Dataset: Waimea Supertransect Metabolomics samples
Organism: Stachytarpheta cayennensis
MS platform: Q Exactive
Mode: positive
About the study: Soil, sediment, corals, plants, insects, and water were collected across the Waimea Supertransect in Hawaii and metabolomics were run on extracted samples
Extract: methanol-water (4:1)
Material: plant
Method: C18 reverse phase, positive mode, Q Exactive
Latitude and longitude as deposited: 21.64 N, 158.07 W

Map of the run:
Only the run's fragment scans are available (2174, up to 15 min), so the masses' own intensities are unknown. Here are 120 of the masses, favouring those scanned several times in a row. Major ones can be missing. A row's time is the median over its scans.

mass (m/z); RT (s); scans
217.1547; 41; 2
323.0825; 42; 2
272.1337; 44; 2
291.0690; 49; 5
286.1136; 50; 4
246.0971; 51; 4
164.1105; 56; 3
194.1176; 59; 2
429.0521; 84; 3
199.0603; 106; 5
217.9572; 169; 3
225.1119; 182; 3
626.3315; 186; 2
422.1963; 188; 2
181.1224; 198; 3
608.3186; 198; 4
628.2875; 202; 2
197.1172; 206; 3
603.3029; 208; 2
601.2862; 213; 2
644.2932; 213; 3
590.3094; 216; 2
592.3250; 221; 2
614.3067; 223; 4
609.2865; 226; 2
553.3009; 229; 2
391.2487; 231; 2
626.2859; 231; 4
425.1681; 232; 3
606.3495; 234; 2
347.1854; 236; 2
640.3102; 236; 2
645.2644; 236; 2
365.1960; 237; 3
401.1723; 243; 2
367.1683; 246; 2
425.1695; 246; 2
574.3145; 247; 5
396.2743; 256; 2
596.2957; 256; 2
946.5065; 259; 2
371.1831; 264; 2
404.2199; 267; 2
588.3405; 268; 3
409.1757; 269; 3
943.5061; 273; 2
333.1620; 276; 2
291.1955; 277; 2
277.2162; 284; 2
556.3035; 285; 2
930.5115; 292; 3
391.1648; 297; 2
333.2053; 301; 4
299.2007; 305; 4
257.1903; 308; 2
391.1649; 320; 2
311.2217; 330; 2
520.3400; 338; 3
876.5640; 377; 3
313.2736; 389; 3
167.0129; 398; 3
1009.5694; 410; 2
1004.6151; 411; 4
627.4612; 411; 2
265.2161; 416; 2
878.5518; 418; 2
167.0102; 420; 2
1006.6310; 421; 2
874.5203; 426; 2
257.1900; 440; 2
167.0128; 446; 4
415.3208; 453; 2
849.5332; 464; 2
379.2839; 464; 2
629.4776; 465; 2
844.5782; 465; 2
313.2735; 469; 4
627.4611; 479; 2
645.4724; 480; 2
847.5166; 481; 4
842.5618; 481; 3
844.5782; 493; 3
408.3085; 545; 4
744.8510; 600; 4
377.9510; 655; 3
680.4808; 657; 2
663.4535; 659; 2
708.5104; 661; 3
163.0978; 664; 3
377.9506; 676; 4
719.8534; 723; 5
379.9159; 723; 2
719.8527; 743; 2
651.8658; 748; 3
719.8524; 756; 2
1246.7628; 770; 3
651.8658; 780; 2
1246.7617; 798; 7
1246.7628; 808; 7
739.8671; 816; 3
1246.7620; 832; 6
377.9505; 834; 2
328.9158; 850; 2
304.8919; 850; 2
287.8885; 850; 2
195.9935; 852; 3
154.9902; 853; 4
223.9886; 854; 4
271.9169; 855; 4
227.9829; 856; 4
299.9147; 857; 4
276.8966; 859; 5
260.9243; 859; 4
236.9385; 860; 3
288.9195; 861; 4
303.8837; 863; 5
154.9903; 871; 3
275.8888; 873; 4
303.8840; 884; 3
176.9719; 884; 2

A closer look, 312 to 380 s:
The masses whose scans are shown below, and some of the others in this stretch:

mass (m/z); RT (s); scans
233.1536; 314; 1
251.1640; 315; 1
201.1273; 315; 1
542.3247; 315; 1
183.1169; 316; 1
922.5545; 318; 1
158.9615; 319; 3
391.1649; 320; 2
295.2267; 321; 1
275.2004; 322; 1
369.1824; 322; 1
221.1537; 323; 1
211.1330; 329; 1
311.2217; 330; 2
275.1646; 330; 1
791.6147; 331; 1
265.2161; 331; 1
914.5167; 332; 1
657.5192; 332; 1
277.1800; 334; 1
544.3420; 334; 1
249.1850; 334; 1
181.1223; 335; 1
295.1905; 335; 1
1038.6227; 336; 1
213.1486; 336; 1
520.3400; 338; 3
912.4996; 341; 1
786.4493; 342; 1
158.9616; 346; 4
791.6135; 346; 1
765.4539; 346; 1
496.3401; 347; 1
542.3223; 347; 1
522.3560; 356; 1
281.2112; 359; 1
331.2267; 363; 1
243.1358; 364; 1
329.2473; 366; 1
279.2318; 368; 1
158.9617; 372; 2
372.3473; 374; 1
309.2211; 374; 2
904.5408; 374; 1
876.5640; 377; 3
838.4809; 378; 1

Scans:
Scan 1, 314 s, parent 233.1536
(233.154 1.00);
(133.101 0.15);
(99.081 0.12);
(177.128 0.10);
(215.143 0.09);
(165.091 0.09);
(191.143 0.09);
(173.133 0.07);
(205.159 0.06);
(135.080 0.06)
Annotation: Composition C15H21O2+; not identified further. Estimated probability 1.00.
Peak formulas, by exact mass:
- 99.081 = C6H11O+
- 133.101 = C10H13+
- 135.080 = C9H11O+
- 165.091 = C10H13O2+
- 173.133 = C13H17+
- 177.128 = C12H17O+
- 191.143 = C13H19O+
- 205.159 = C14H21O+
- 215.143 = C15H19O+
- 233.154 = C15H21O2+ precursor

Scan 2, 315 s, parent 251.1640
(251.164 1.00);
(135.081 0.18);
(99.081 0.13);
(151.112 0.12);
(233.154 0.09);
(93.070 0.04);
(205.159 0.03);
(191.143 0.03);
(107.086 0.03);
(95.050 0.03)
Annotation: Composition C15H23O3+; not identified further. Estimated probability 1.00.
Peak formulas, by exact mass:
- 93.070 = C7H9+
- 95.050 = C6H7O+
- 99.081 = C6H11O+
- 107.086 = C8H11+
- 135.081 = C9H11O+
- 151.112 = C10H15O+
- 191.143 = C13H19O+
- 205.159 = C14H21O+
- 233.154 = C15H21O2+
- 251.164 = C15H23O3+ precursor

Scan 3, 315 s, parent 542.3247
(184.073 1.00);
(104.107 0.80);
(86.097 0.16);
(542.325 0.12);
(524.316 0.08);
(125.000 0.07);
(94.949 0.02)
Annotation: Level 3: LPC 20:5 | C28H48NO7P | [M+H]+.
Peak formulas, by exact mass:
- 86.097 = C5H12N+
- 104.107 = C5H14NO+
- 125.000 = C2H6O4P+
- 184.073 = C5H15NO4P+
- 524.316 = C28H47NO6P+
- 542.325 = C28H49NO7P+ precursor

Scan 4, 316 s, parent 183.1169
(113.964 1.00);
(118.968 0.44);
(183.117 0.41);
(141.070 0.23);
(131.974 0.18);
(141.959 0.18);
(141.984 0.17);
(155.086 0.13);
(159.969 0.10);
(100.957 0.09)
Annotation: Composition C14H15+; not identified further. Another ion of the same compound would help confirm this. Some main peaks are unassigned, so the spectrum may be mixed.

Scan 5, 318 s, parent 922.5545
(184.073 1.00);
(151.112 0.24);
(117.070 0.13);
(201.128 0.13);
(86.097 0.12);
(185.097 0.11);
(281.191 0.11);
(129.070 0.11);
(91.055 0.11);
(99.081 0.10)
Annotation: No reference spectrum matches. No confident formula. By mass alone: 129.070 C10H9+, 117.070 C9H9+, 99.081 C6H11O+, 91.055 C7H7+, 86.097 C5H12N+.

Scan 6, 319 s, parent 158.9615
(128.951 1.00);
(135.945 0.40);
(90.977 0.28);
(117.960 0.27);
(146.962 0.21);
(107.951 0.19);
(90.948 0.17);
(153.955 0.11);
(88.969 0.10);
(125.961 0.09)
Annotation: Reads as salt cluster ion. Estimated probability 0.80.

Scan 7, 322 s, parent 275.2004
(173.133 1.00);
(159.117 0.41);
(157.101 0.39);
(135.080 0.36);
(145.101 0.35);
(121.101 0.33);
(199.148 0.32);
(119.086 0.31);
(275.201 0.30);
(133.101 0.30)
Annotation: Composition C18H27O2+; not identified further. Estimated probability 1.00. Likely class: Prenol lipids.
Peak formulas, by exact mass:
- 119.086 = C9H11+
- 121.101 = C9H13+
- 133.101 = C10H13+
- 135.080 = C9H11O+
- 145.101 = C11H13+
- 157.101 = C12H13+
- 159.117 = C12H15+
- 173.133 = C13H17+
- 199.148 = C15H19+
- 275.201 = C18H27O2+ precursor

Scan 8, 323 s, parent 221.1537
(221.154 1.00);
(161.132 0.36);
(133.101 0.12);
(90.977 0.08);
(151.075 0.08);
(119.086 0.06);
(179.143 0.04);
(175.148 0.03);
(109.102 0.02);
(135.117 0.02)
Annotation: Composition C14H21O2+; not identified further. Estimated probability 1.00.
Peak formulas, by exact mass:
- 109.102 = C8H13+
- 119.086 = C9H11+
- 133.101 = C10H13+
- 135.117 = C10H15+
- 151.075 = C9H11O2+
- 161.132 = C12H17+
- 175.148 = C13H19+
- 179.143 = C12H19O+
- 221.154 = C14H21O2+ precursor

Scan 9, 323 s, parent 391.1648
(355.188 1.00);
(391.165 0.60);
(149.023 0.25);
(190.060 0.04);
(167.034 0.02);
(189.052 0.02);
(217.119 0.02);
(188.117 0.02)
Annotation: Likely formula C20H29ClO4 ([M+Na]+, ion C20H29ClNaO4+). Estimated probability 0.98.
Peak formulas, by exact mass:
- 149.023 = C8H5O3+
- 355.188 = C20H28NaO4+
- 391.165 = C20H29ClNaO4+ precursor

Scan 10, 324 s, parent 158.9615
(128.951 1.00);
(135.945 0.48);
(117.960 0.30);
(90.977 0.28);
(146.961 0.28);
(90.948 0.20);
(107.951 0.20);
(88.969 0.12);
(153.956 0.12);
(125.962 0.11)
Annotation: Reads as salt cluster ion. Estimated probability 0.80.

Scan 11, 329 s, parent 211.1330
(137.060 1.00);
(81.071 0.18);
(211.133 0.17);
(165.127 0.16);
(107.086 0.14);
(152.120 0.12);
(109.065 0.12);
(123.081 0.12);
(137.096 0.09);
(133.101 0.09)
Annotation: Likely formula C12H18O3 ([M+H]+, ion C12H19O3+). Estimated probability 0.97.
Ranked candidates for C12H18O3 [M+H]+:
- 0.07 Vanillyl butyl ether, CCCCOCc1ccc(O)c(OC)c1
- 0.03 methyl 2-butyl-4,5-dimethylfuran-3-carboxylate, CCCCc1oc(C)c(C)c1C(=O)OC
- 0.90 something else
Peak formulas, by exact mass:
- 81.071 = C6H9+
- 107.086 = C8H11+
- 109.065 = C7H9O+
- 123.081 = C8H11O+
- 133.101 = C10H13+
- 137.060 = C8H9O2+
- 137.096 = C9H13O+
- 165.127 = C11H17O+
- 211.133 = C12H19O3+ precursor

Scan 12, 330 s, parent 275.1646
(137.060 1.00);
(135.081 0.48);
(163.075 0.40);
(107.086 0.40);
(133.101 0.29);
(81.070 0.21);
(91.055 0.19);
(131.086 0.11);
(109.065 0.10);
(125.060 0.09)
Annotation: Composition C17H23O3+; not identified further. Estimated probability 1.00.
Peak formulas, by exact mass:
- 81.070 = C6H9+
- 91.055 = C7H7+
- 107.086 = C8H11+
- 109.065 = C7H9O+
- 125.060 = C7H9O2+
- 131.086 = C10H11+
- 133.101 = C10H13+
- 135.081 = C9H11O+
- 137.060 = C8H9O2+
- 163.075 = C10H11O2+

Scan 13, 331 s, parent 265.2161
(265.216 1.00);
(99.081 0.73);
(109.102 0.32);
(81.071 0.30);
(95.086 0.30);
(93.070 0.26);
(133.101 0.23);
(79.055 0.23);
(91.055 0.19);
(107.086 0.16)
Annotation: Composition C17H29O2+; not identified further. Estimated probability 1.00.
Peak formulas, by exact mass:
- 79.055 = C6H7+
- 81.071 = C6H9+
- 91.055 = C7H7+
- 93.070 = C7H9+
- 95.086 = C7H11+
- 99.081 = C6H11O+
- 107.086 = C8H11+
- 109.102 = C8H13+
- 133.101 = C10H13+
- 265.216 = C17H29O2+ precursor

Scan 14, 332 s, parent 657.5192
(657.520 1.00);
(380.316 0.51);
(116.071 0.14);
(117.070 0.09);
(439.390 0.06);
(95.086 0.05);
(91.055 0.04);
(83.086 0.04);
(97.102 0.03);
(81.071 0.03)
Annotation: Tentative composition C40H69N2O5+. Estimated probability 0.74.
Ranked candidates for C40H68N2O5 [M+H]+:
- 0.19 CCC=CCC=CCC=CCC=CCC=CCCCCCC(=O)OC(CCCCCC)CCCCCC(=O)NC(CCCN)C(=O)O
- 0.05 CCC=CCC=CCC=CCC=CCC=CCCCC(=O)OC(CCCCCCC)CCCCCCC(=O)NC(CCCN)C(=O)O
- 0.05 CCC=CCC=CCC=CCC=CCC=CCCCCCCCC(=O)OC(CCCC)CCCCCC(=O)NC(CCCN)C(=O)O
- 0.04 CCC=CCC=CC(C=CCCCCCC(=O)NC(CCCN)C(=O)O)OC(=O)CCCCCCCC=CCC=CCCCCCC
- 0.04 CCC=CCC=CCC=CCC=CCCCCC(=O)OC(C=CCCCCCCC)CCCCCCC(=O)NC(CCCN)C(=O)O
- 0.63 something else
Peak formulas, by exact mass:
- 81.071 = C6H9+
- 83.086 = C6H11+
- 91.055 = C7H7+
- 95.086 = C7H11+
- 97.102 = C7H13+
- 116.071 = C5H10NO2+
- 117.070 = C9H9+
- 380.316 = C23H42NO3+
- 439.390 = C26H51N2O3+
- 657.520 = C40H69N2O5+ precursor

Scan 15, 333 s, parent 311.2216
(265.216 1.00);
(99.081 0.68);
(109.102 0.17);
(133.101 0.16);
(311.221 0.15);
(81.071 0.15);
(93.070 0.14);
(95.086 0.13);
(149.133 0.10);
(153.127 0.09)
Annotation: Likely formula C18H30O4 ([M+H]+, ion C18H31O4+). Estimated probability 0.71.
Peak formulas, by exact mass:
- 81.071 = C6H9+
- 93.070 = C7H9+
- 95.086 = C7H11+
- 99.081 = C6H11O+
- 109.102 = C8H13+
- 133.101 = C10H13+
- 149.133 = C11H17+
- 153.127 = C10H17O+
- 265.216 = C17H29O2+
- 311.221 = C18H31O4+ precursor

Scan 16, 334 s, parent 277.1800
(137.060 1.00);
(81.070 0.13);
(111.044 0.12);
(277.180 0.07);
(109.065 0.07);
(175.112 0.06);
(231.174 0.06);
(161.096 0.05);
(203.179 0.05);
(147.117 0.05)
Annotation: Composition C17H25O3+; not identified further. Estimated probability 1.00.
Peak formulas, by exact mass:
- 81.070 = C6H9+
- 109.065 = C7H9O+
- 111.044 = C6H7O2+
- 137.060 = C8H9O2+
- 147.117 = C11H15+
- 161.096 = C11H13O+
- 175.112 = C12H15O+
- 203.179 = C15H23+
- 231.174 = C16H23O+
- 277.180 = C17H25O3+ precursor

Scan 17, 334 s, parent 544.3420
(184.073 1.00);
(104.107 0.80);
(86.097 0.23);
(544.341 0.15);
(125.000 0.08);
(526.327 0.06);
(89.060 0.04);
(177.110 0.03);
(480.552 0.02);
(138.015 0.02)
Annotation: [M+H]+ of LPC 20:4, C28H50NO7P (rule-based lipid annotation).
Peak formulas, by exact mass:
- 86.097 = C5H12N+
- 104.107 = C5H14NO+
- 125.000 = C2H6O4P+
- 184.073 = C5H15NO4P+
- 544.341 = C28H51NO7P+ precursor

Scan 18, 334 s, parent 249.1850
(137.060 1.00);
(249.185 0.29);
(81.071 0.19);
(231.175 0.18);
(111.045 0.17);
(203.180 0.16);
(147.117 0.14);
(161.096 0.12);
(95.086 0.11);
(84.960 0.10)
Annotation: Composition C16H25O2+; not identified further. Estimated probability 0.99.
Peak formulas, by exact mass:
- 81.071 = C6H9+
- 95.086 = C7H11+
- 111.045 = C6H7O2+
- 137.060 = C8H9O2+
- 147.117 = C11H15+
- 161.096 = C11H13O+
- 203.180 = C15H23+
- 231.175 = C16H23O+
- 249.185 = C16H25O2+ precursor

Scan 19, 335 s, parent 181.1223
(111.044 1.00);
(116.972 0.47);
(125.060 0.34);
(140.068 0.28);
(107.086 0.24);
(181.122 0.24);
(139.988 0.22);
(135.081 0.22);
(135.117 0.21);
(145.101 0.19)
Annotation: Likely formula C11H16O2 ([M+H]+, ion C11H17O2+). Estimated probability 0.83.
Peak formulas, by exact mass:
- 107.086 = C8H11+
- 111.044 = C6H7O2+
- 125.060 = C7H9O2+
- 135.081 = C9H11O+
- 135.117 = C10H15+
- 145.101 = C11H13+
- 181.122 = C11H17O2+ precursor

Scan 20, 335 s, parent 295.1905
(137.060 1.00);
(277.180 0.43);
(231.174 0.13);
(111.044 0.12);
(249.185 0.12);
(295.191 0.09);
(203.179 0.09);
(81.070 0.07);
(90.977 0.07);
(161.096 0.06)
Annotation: Likely formula C17H26O4 ([M+H]+, ion C17H27O4+). Estimated probability 0.85.
Peak formulas, by exact mass:
- 81.070 = C6H9+
- 111.044 = C6H7O2+
- 137.060 = C8H9O2+
- 161.096 = C11H13O+
- 203.179 = C15H23+
- 231.174 = C16H23O+
- 249.185 = C16H25O2+
- 277.180 = C17H25O3+
- 295.191 = C17H27O4+ precursor

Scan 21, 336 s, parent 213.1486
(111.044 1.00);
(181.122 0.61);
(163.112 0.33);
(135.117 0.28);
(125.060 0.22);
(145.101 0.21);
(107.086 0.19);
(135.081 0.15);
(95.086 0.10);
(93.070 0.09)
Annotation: Composition C12H21O3+; not identified further. Estimated probability 1.00.
Peak formulas, by exact mass:
- 93.070 = C7H9+
- 95.086 = C7H11+
- 107.086 = C8H11+
- 111.044 = C6H7O2+
- 125.060 = C7H9O2+
- 135.081 = C9H11O+
- 135.117 = C10H15+
- 145.101 = C11H13+
- 163.112 = C11H15O+
- 181.122 = C11H17O2+

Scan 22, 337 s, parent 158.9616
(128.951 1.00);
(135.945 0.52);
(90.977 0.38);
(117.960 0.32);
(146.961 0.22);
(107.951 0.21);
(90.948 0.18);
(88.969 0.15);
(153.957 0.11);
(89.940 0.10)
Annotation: Reads as salt cluster ion. Estimated probability 0.80.

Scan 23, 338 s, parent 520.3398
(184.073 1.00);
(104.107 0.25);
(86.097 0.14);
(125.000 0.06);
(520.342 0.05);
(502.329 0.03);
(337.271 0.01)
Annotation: LPC 18:2, C26H50NO7P, [M+H]+; lysophosphatidylcholine by its class-specific fragments.
Peak formulas, by exact mass:
- 86.097 = C5H12N+
- 104.107 = C5H14NO+
- 125.000 = C2H6O4P+
- 184.073 = C5H15NO4P+
- 520.342 = C26H51NO7P+ precursor

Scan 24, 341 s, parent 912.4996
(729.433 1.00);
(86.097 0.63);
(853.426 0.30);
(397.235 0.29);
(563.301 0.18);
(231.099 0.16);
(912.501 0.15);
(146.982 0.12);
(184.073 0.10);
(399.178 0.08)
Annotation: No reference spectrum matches. No confident formula. Losses from the precursor: C3H9N to 853.426. By mass alone: 86.097 C5H12N+.

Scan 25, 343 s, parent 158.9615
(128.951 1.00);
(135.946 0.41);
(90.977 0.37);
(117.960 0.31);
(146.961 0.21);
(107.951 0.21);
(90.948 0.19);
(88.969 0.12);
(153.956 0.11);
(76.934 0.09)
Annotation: Reads as salt cluster ion. Estimated probability 0.80.

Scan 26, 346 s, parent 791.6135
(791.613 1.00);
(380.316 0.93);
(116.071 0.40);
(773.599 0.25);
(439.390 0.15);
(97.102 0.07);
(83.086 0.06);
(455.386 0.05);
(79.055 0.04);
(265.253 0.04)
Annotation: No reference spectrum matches. No confident formula. By mass alone: 116.071 C5H10NO2+, 97.102 C7H13+, 83.086 C6H11+.

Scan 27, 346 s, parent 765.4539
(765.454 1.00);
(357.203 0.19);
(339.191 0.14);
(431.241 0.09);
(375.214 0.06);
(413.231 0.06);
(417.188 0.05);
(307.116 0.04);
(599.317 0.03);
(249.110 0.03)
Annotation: Tentative composition C43H66NaO10+. A better scan would help confirm this.

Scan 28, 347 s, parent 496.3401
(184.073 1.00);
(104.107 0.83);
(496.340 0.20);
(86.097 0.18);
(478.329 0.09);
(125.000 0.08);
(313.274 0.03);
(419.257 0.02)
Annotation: lysophosphatidylcholine; LPC 16:0; C24H50NO7P; [M+H]+.
Peak formulas, by exact mass:
- 86.097 = C5H12N+
- 104.107 = C5H14NO+
- 125.000 = C2H6O4P+
- 184.073 = C5H15NO4P+
- 478.329 = C24H49NO6P+
- 496.340 = C24H51NO7P+ precursor

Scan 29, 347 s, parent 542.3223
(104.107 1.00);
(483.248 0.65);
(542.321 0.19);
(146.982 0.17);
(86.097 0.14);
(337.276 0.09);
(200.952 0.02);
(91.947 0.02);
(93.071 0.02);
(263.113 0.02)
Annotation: Likely formula C26H50NO7P ([M+Na]+, ion C26H50NNaO7P+). Estimated probability 0.99. Likely class: Glycerophospholipids.
Peak formulas, by exact mass:
- 86.097 = C5H12N+
- 104.107 = C5H14NO+
- 146.982 = C2H5NaO4P+
- 337.276 = C21H37O3+
- 542.321 = C26H50NNaO7P+ precursor

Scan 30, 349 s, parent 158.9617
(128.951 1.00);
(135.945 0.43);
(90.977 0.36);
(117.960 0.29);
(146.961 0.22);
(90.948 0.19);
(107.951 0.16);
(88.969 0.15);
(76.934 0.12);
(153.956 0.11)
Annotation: Reads as salt cluster ion. Estimated probability 0.80.

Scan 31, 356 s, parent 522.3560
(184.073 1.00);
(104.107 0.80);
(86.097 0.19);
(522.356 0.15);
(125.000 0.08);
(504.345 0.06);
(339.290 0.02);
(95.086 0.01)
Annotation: Level 3: LPC 18:1 | C26H52NO7P | [M+H]+.
Peak formulas, by exact mass:
- 86.097 = C5H12N+
- 104.107 = C5H14NO+
- 125.000 = C2H6O4P+
- 184.073 = C5H15NO4P+
- 504.345 = C26H51NO6P+
- 522.356 = C26H53NO7P+ precursor

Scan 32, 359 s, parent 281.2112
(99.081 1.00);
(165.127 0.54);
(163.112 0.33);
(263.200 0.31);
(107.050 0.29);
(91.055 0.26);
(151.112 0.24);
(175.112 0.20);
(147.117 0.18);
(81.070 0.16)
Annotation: Composition C17H29O3+; not identified further. Estimated probability 1.00.
Peak formulas, by exact mass:
- 81.070 = C6H9+
- 91.055 = C7H7+
- 99.081 = C6H11O+
- 107.050 = C7H7O+
- 147.117 = C11H15+
- 151.112 = C10H15O+
- 163.112 = C11H15O+
- 165.127 = C11H17O+
- 263.200 = C17H27O2+

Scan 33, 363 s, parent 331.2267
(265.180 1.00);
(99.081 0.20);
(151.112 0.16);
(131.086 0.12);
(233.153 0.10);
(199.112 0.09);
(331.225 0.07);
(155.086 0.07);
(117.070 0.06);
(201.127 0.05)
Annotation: Composition C21H31O3+; not identified further. Estimated probability 1.00.
Peak formulas, by exact mass:
- 99.081 = C6H11O+
- 117.070 = C9H9+
- 131.086 = C10H11+
- 151.112 = C10H15O+
- 155.086 = C12H11+
- 199.112 = C14H15O+
- 201.127 = C14H17O+
- 233.153 = C15H21O2+
- 265.180 = C16H25O3+
- 331.225 = C21H31O3+ precursor

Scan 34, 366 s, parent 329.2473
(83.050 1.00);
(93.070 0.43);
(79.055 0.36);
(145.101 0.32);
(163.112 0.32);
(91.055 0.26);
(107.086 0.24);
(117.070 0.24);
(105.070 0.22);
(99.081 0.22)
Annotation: Composition C22H33O2+; not identified further. Estimated probability 1.00.
Peak formulas, by exact mass:
- 79.055 = C6H7+
- 83.050 = C5H7O+
- 91.055 = C7H7+
- 93.070 = C7H9+
- 99.081 = C6H11O+
- 105.070 = C8H9+
- 107.086 = C8H11+
- 117.070 = C9H9+
- 145.101 = C11H13+
- 163.112 = C11H15O+

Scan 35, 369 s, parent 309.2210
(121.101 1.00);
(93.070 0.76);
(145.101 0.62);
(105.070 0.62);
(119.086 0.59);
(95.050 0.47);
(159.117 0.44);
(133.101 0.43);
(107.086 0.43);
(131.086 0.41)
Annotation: Composition C22H29O+; not identified further. Estimated probability 0.97.
Ranked candidates:
- 0.19 CC(C=CC=C(C)C=CC1C(C)=CC(O)CC1(C)C)=CC=CC=O as [M+H-H2O]+
- 0.11 CC(C=CC=C(C)C=CC=CC1=C(C)C=CCC1(C)C)=CC=O as [M+H]+
- 0.04 2,6,11,15-tetramethyloctadeca-2,4,6,8,10,12,14,16-octaenal, CC=CC(C)=CC=CC(C)=CC=CC=C(C)C=CC=C(C)C=O as [M+H]+
- 0.66 something else
Peak formulas, by exact mass:
- 93.070 = C7H9+
- 95.050 = C6H7O+
- 105.070 = C8H9+
- 107.086 = C8H11+
- 119.086 = C9H11+
- 121.101 = C9H13+
- 131.086 = C10H11+
- 133.101 = C10H13+
- 145.101 = C11H13+
- 159.117 = C12H15+

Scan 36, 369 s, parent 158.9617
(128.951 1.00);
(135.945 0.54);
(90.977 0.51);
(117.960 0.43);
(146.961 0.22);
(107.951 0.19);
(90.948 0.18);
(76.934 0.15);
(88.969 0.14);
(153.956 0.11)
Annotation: Reads as salt cluster ion. Estimated probability 0.80.

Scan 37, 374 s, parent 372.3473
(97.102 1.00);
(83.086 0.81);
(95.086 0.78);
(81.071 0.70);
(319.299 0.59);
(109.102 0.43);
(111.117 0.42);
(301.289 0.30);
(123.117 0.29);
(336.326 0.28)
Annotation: Composition C22H46NO3+; not identified further. Estimated probability 1.00.
Peak formulas, by exact mass:
- 81.071 = C6H9+
- 83.086 = C6H11+
- 95.086 = C7H11+
- 97.102 = C7H13+
- 109.102 = C8H13+
- 111.117 = C8H15+
- 123.117 = C9H15+
- 301.289 = C22H37+
- 319.299 = C22H39O+

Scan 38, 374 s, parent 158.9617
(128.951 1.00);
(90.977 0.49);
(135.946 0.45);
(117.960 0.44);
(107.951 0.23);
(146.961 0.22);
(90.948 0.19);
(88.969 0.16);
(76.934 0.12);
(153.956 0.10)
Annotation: Reads as salt cluster ion. Estimated probability 0.80.

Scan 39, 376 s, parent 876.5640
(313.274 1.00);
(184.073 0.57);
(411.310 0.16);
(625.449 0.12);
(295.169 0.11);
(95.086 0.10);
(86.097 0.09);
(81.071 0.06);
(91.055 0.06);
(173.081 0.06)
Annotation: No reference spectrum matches. No confident formula. By mass alone: 173.081 C8H13O4+, 95.086 C7H11+, 91.055 C7H7+, 86.097 C5H12N+, 81.071 C6H9+.

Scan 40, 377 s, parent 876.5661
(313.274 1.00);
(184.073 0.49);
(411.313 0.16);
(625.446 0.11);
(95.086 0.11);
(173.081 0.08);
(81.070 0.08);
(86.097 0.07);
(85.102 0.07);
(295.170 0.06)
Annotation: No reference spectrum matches. No confident formula. By mass alone: 95.086 C7H11+, 86.097 C5H12N+, 85.102 C6H13+, 81.070 C6H9+.

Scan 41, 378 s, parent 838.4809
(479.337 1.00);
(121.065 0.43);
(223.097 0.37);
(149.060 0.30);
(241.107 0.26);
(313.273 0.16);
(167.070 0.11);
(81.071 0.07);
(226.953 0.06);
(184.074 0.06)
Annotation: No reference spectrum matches. No confident formula. By mass alone: 121.065 C8H9O+, 81.071 C6H9+.

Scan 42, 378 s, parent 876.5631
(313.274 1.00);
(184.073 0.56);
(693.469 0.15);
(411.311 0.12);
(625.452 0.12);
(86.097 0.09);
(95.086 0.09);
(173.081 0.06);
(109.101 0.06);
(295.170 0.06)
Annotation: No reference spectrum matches. No confident formula. By mass alone: 109.101 C8H13+, 95.086 C7H11+, 86.097 C5H12N+.

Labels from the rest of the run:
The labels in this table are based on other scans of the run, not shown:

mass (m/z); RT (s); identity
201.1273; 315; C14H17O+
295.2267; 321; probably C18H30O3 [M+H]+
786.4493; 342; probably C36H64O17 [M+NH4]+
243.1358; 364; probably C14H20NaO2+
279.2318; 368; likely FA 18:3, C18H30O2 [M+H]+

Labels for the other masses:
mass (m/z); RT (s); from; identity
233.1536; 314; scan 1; C15H21O2+
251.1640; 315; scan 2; C15H23O3+
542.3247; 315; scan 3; LPC 20:5, C28H48NO7P [M+H]+
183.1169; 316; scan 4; probably C14H15+ (the spectrum may be mixed)
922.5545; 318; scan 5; not assigned
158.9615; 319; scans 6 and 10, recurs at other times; probably a salt cluster ion (perhaps background, or a peak's tail)
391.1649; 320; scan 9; probably C20H29ClO4 [M+Na]+
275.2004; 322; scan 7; C18H27O2+
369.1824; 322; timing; probably [M+H]+ of the molecule that gives 391.1649 (C20H29ClO4)
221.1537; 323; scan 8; C14H21O2+
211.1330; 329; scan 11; probably C12H18O3 [M+H]+
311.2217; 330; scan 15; probably C18H30O4 [M+H]+
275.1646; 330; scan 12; C17H23O3+
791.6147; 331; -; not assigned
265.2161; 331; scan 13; C17H29O2+
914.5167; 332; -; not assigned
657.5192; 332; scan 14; tentatively C40H69N2O5+
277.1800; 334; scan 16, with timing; probably [M+H-H2O]+ of the molecule that gives 295.1905 (C17H26O4)
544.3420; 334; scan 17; LPC 20:4, C28H50NO7P [M+H]+
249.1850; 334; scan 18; C16H25O2+
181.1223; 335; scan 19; probably C11H16O2 [M+H]+
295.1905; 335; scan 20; probably C17H26O4 [M+H]+
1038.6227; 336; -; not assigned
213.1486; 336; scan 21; C12H21O3+
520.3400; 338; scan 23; LPC 18:2, C26H50NO7P [M+H]+
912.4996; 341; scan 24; not assigned
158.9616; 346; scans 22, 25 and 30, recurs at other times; probably a salt cluster ion (perhaps background, or a peak's tail)
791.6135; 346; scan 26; not assigned
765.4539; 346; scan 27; tentatively C43H66NaO10+
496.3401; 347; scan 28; LPC 16:0, C24H50NO7P [M+H]+
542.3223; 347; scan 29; probably C26H50NO7P [M+Na]+
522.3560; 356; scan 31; LPC 18:1, C26H52NO7P [M+H]+
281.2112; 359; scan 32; C17H29O3+
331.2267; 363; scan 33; C21H31O3+
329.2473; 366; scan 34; C22H33O2+
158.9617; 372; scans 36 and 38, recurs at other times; probably a salt cluster ion (perhaps background, or a peak's tail)
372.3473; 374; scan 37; C22H46NO3+
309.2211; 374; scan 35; C22H29O+
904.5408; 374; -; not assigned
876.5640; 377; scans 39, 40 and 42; not assigned
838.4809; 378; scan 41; not assigned

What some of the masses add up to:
- At 320 s, 2 masses probably come from one molecule, C20H29ClO4: 391.1649 [M+Na]+ and 369.1824 [M+H]+.
- At 335 s, 2 masses probably come from one molecule, C17H26O4: 295.1905 [M+H]+ and 277.1800 [M+H-H2O]+.